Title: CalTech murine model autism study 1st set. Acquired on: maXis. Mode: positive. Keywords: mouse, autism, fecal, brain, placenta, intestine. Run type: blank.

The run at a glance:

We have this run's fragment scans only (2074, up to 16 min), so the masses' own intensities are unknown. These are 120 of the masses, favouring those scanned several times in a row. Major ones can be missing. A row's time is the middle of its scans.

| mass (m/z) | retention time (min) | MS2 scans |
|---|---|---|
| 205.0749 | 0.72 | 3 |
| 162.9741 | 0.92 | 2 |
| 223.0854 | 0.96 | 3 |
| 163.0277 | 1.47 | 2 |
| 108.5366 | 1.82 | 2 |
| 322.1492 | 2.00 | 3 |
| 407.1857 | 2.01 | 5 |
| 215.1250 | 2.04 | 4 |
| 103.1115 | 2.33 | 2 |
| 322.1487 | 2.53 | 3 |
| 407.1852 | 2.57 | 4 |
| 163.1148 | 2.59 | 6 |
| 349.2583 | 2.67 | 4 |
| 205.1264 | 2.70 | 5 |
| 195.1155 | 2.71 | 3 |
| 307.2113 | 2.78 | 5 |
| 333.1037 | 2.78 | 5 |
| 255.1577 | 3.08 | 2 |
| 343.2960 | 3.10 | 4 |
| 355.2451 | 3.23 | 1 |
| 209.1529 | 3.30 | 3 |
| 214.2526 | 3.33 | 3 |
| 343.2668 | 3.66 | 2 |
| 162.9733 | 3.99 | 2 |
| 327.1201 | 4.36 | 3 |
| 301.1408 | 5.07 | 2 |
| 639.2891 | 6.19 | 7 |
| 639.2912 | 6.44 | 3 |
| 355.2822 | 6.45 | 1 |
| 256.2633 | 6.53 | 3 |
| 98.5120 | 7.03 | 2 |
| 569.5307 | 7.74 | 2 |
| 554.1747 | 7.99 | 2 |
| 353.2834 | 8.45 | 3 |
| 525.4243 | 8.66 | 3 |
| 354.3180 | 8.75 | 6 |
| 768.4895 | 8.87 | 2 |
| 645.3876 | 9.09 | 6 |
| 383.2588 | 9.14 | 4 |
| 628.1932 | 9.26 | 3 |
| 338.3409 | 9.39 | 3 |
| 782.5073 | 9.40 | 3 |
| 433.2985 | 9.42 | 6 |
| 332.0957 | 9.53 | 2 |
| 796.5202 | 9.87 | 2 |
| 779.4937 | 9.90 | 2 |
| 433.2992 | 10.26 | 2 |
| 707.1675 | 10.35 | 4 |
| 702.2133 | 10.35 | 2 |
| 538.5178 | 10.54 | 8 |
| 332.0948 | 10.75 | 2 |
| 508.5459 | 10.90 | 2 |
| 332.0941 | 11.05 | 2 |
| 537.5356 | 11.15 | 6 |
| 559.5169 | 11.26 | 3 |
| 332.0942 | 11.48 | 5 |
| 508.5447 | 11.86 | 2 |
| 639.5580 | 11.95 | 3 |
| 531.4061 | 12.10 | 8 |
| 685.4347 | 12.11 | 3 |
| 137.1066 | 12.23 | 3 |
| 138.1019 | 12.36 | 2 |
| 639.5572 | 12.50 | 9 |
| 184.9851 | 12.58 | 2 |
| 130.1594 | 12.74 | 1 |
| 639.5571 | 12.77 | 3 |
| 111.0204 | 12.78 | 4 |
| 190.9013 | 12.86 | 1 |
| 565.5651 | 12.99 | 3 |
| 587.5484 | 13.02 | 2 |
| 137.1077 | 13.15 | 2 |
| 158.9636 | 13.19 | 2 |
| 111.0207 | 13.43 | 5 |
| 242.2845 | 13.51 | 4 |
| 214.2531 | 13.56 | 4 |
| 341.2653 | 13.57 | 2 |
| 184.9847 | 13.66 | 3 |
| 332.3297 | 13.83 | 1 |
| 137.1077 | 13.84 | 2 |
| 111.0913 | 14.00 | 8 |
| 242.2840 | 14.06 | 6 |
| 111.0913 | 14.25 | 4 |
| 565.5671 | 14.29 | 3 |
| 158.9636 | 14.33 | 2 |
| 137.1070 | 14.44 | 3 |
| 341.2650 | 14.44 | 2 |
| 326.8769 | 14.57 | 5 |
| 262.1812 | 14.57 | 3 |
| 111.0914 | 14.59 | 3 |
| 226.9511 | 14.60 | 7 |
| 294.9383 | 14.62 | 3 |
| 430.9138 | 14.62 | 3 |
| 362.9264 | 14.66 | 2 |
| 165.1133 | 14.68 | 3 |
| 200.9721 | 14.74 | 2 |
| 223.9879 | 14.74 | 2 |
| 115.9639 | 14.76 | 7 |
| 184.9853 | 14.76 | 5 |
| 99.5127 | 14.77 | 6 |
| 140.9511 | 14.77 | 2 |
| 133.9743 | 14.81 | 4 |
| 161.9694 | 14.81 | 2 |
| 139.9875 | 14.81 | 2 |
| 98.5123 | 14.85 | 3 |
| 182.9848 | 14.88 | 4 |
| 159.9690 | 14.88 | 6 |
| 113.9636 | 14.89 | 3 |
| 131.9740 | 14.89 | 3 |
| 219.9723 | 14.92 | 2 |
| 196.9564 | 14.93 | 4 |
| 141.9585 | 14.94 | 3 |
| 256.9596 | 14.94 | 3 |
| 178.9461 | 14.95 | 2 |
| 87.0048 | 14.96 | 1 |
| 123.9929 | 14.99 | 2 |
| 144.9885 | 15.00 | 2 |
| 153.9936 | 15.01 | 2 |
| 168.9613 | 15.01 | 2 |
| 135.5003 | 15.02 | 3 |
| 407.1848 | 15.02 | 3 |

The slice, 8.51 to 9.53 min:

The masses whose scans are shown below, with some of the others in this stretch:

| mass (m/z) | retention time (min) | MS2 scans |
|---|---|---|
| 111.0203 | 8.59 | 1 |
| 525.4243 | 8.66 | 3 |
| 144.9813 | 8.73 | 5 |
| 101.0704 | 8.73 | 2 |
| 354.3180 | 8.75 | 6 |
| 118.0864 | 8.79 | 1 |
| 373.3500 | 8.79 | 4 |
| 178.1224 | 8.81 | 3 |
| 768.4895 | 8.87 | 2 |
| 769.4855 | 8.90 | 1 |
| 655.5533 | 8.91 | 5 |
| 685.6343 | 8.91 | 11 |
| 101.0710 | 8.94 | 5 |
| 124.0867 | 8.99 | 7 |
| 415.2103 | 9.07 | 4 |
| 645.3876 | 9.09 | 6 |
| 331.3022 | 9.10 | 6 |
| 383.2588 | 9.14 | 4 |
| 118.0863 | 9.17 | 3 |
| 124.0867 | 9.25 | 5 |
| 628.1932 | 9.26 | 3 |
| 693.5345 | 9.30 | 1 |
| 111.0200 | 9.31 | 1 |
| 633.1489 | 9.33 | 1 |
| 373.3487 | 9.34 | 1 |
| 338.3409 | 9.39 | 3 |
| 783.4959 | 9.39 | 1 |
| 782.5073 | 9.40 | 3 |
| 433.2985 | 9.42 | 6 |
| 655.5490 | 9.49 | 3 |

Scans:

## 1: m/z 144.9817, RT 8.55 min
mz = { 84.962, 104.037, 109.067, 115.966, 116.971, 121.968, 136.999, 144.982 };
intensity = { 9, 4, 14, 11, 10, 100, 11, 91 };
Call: Ion formula probably C5H2N2NaS+. A better scan would help confirm this. Some main peaks are unassigned, so the spectrum may be mixed.

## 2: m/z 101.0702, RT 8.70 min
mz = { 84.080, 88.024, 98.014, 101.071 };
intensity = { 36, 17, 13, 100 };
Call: Ion formula probably C4H9N2O+. A better scan would help confirm this.

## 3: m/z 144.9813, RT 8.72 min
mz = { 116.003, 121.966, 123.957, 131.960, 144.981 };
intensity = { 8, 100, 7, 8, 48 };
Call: Likely inorganic or metal-containing ion.

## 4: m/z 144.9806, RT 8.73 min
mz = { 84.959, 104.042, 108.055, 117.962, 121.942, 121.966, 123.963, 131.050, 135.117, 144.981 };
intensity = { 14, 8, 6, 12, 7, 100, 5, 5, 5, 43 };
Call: Likely inorganic or metal-containing ion. A better scan would help confirm this.

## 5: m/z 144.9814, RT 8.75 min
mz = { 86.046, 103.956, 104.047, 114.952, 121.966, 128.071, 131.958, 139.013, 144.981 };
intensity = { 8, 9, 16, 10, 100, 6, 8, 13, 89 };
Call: Likely inorganic or metal-containing ion. A better scan would help confirm this.

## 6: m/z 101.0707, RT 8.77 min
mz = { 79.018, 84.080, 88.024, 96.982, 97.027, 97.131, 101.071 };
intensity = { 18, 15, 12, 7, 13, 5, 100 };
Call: Ion formula probably C4H9N2O+.

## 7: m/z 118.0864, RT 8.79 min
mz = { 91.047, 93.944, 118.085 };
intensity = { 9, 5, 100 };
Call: Ion formula probably C5H12NO2+. A better scan would help confirm this.

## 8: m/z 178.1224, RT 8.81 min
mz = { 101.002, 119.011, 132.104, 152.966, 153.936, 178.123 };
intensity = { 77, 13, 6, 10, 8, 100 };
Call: Ion formula probably C11H16NO+.

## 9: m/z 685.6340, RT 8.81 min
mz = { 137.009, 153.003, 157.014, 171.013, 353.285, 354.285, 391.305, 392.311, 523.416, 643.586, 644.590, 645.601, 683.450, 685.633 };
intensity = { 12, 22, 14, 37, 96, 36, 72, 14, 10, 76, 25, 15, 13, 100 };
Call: Losses from the precursor: C3H6 to 643.586. Formula candidates: C42H85O6+ 0.48.

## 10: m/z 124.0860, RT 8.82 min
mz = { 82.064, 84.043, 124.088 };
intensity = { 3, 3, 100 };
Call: Ion C6H10N3+, likely [M+H]+ of C6H9N3; structure open.
Fragment ions:
82.064 C5H8N+ (CH2N2 lost)
124.088 C6H10N3+ precursor
Structure candidates for C6H9N3 [M+H]+, most likely first:
2-amino-4,6-dimethylpyrimidine, Cc1cc(C)nc(N)n1 (0.30)
benzene-1,3,5-triamine, Nc1cc(N)cc(N)c1 (0.05)
something else (0.65)

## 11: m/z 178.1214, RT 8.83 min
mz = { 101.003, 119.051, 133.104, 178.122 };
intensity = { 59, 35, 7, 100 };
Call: Ion formula probably C11H16NO+. A better scan would help confirm this.

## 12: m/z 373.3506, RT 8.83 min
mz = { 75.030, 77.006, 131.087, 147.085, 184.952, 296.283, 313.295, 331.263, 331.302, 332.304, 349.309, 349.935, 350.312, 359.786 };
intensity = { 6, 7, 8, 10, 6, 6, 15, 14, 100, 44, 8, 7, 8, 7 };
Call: Losses from the precursor: C3H6 to 331.302.

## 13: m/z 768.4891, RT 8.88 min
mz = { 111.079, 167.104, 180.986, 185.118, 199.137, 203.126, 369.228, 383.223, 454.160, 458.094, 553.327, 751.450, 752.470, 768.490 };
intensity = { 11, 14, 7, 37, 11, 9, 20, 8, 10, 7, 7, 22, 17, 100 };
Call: Ion formula probably C41H70NO12+.

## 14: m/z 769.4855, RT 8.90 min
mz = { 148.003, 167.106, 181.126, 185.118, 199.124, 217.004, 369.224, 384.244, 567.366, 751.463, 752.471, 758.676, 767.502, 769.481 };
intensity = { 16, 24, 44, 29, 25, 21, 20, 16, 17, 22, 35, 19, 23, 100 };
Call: Ion formula probably C41H70NO12+. The selected precursor is its M+1 isotope peak.

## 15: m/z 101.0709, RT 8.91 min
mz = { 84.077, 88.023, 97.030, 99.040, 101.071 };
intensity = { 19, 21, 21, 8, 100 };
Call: Ion formula probably C4H9N2O+.

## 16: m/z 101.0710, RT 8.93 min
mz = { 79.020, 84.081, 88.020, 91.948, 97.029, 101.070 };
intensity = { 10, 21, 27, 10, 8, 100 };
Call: Ion formula probably C4H9N2O+.

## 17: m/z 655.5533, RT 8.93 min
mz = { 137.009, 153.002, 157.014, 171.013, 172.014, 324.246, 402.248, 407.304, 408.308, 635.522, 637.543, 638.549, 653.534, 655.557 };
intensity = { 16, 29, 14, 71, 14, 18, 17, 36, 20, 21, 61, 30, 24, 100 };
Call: Losses from the precursor: H2O to 637.543.

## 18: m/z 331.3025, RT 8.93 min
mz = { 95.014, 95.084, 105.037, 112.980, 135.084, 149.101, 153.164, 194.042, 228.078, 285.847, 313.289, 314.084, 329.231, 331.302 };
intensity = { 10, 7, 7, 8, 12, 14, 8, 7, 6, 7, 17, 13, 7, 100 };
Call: By mass alone: 95.014 C5H3O2+.

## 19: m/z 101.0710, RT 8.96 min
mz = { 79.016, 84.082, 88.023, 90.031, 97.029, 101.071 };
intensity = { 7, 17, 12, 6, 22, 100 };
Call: Ion formula probably C4H9N2O+.

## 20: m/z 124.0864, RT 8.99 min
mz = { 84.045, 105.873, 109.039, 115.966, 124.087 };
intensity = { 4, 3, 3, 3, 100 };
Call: Ion formula probably C6H10N3+. A better scan would help confirm this.

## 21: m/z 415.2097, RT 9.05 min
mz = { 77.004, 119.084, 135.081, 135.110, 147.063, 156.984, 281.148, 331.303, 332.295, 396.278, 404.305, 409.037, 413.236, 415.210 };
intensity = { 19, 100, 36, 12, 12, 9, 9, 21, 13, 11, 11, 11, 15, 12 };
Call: Ion C24H31O6+, likely [M+H]+ of C24H30O6; structure open. A better scan would help confirm this.
Fragment ions:
119.084 C9H11+
135.081 C9H11O+
415.210 C24H31O6+ precursor
Structure candidates, most likely first:
Dimethyldibenzylidene sorbitol, Cc1ccc(C2OC3COC(c4ccc(C)c(C)c4)OC3C(C(O)CO)O2)cc1C as [M+H]+ (0.15)
CCc1ccc(C2OC3COC(c4ccc(CC)cc4)OC3C(C(O)CO)O2)cc1 as [M+H]+ (0.08)
Schizandrin, COc1cc2c(c(OC)c1OC)-c1c(cc(OC)c(OC)c1OC)CC(C)(O)C(C)C2 as [M+H-H2O]+ (0.06)
Cc1ccc(C2OC3COC(c4ccc(C)cc4C)OC3C(C(O)CO)O2)c(C)c1 as [M+H]+ (0.03)
something else (0.68)

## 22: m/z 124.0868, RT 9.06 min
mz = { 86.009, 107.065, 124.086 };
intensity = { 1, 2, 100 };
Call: Ion formula probably C6H10N3+. A better scan would help confirm this.

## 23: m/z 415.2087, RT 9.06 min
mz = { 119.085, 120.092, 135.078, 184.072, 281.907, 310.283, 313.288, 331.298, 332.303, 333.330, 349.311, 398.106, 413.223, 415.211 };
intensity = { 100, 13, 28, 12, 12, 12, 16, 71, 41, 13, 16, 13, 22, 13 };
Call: Ion formula probably C22H32NaO6+. Some main peaks are unassigned, so the spectrum may be mixed.

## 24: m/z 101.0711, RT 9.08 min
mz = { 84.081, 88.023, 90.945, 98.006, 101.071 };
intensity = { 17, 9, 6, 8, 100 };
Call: Ion formula probably C4H9N2O+. A better scan would help confirm this.

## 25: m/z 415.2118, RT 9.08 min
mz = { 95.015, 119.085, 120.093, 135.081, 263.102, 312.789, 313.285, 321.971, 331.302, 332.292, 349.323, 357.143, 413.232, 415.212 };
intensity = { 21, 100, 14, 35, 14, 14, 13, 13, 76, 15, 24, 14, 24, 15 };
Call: Tentatively Dimethyldibenzylidene sorbitol, Cc1ccc(C2OC3COC(c4ccc(C)c(C)c4)OC3C(C(O)CO)O2)cc1C or a related isomer (C24H30O6, [M+H]+). Some main peaks are unassigned, so the spectrum may be mixed.

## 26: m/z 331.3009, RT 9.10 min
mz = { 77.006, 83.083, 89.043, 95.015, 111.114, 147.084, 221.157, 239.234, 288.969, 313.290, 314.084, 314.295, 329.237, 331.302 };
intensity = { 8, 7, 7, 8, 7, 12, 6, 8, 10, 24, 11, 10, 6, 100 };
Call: Losses from the precursor: H2O to 313.290.

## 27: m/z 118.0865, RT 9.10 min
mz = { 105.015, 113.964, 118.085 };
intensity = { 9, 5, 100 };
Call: Ion formula probably C5H12NO2+. A better scan would help confirm this.

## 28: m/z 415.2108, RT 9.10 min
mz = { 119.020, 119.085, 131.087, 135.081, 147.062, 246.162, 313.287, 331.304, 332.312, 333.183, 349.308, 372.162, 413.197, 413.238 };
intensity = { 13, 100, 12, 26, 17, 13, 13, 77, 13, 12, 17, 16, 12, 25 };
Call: Ion C24H31O6+, likely [M+H]+ of C24H30O6; structure open. Some main peaks are unassigned, so the spectrum may be mixed.

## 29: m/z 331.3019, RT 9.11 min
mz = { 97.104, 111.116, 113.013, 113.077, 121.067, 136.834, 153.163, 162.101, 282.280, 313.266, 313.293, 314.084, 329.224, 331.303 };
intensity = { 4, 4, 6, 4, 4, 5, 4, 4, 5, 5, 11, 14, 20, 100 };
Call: By mass alone: 111.116 C8H15+.

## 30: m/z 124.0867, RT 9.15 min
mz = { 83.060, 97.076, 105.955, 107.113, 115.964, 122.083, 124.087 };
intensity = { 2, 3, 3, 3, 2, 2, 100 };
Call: Ion formula C6H10N3+; adduct and structure open.

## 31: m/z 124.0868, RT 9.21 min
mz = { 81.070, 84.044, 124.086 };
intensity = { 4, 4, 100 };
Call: Ion formula probably C6H10N3+. A better scan would help confirm this.

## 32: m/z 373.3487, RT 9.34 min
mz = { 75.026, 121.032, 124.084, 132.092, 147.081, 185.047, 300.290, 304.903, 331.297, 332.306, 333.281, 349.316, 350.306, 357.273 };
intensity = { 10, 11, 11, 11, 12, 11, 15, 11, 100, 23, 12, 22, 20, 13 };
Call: Formula candidates: C26H45O+ 0.16.

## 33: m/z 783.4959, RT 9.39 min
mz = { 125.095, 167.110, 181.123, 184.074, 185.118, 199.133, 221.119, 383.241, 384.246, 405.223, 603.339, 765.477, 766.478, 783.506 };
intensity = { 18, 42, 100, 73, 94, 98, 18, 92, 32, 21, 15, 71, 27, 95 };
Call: Unknown.

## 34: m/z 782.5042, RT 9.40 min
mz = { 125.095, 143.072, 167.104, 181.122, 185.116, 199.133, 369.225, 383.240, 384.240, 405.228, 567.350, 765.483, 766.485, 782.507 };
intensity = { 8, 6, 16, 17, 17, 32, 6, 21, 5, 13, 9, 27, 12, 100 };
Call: Ion formula C42H72NO12+; adduct and structure open. Likely class: Macrolides and analogues.
Fragment ions:
125.095 C8H13O+
181.122 C11H17O2+
185.116 C10H17O3+
199.133 C11H19O3+
369.225 C20H33O6+
383.240 C21H35O6+
384.240 C20H34NO6+
405.228 C23H33O6+
567.350 C31H51O9+
782.507 C42H72NO12+ precursor

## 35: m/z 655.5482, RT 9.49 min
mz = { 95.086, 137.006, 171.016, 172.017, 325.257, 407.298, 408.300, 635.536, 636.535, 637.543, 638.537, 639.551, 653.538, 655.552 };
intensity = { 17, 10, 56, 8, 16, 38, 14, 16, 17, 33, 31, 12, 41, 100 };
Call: By mass alone: 95.086 C7H11+.

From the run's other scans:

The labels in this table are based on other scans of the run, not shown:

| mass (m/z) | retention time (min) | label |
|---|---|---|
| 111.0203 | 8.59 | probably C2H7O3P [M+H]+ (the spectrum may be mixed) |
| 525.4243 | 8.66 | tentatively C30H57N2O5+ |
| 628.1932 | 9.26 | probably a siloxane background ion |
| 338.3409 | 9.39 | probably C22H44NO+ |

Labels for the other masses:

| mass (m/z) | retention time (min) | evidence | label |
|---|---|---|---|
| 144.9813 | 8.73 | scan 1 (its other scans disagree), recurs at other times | tentatively C5H2N2NaS+ (the spectrum may be mixed) (perhaps background, or a peak's tail) |
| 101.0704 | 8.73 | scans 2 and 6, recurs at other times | tentatively C4H9N2O+ (perhaps background, or a peak's tail) |
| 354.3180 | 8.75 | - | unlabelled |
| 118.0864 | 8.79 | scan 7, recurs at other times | tentatively C5H12NO2+ (perhaps background, or a peak's tail) |
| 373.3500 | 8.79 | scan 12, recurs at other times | unlabelled (perhaps background, or a peak's tail) |
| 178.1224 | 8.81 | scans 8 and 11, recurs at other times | tentatively C11H16NO+ (perhaps background, or a peak's tail) |
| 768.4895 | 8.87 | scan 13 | tentatively C41H70NO12+ |
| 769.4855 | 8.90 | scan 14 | perhaps an isotope peak of C41H70NO12+ |
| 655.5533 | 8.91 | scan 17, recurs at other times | unlabelled (perhaps background, or a peak's tail) |
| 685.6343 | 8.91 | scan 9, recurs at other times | unlabelled (perhaps background, or a peak's tail) |
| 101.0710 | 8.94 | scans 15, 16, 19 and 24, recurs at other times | tentatively C4H9N2O+ (perhaps background, or a peak's tail) |
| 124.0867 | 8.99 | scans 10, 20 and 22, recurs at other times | probably C6H9N3 [M+H]+ (perhaps background, or a peak's tail) |
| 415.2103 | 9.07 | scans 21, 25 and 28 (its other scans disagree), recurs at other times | tentatively Dimethyldibenzylidene sorbitol or an isomer, C24H30O6 [M+H]+ (the spectrum may be mixed) (perhaps background, or a peak's tail) |
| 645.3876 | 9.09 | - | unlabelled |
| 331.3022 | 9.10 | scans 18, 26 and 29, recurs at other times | unlabelled (perhaps background, or a peak's tail) |
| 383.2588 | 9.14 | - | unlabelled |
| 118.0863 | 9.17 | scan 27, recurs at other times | tentatively C5H12NO2+ (perhaps background, or a peak's tail) |
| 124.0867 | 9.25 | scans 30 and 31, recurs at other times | probably C6H10N3+ (perhaps background, or a peak's tail) |
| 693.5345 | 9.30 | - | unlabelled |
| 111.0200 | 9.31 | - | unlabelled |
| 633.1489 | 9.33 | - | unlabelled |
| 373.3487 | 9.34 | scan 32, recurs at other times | unlabelled (perhaps background, or a peak's tail) |
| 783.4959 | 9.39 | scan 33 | unlabelled |
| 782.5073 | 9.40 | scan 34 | C42H72NO12+ |
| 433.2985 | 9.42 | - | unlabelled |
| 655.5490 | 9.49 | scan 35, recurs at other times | unlabelled (perhaps background, or a peak's tail) |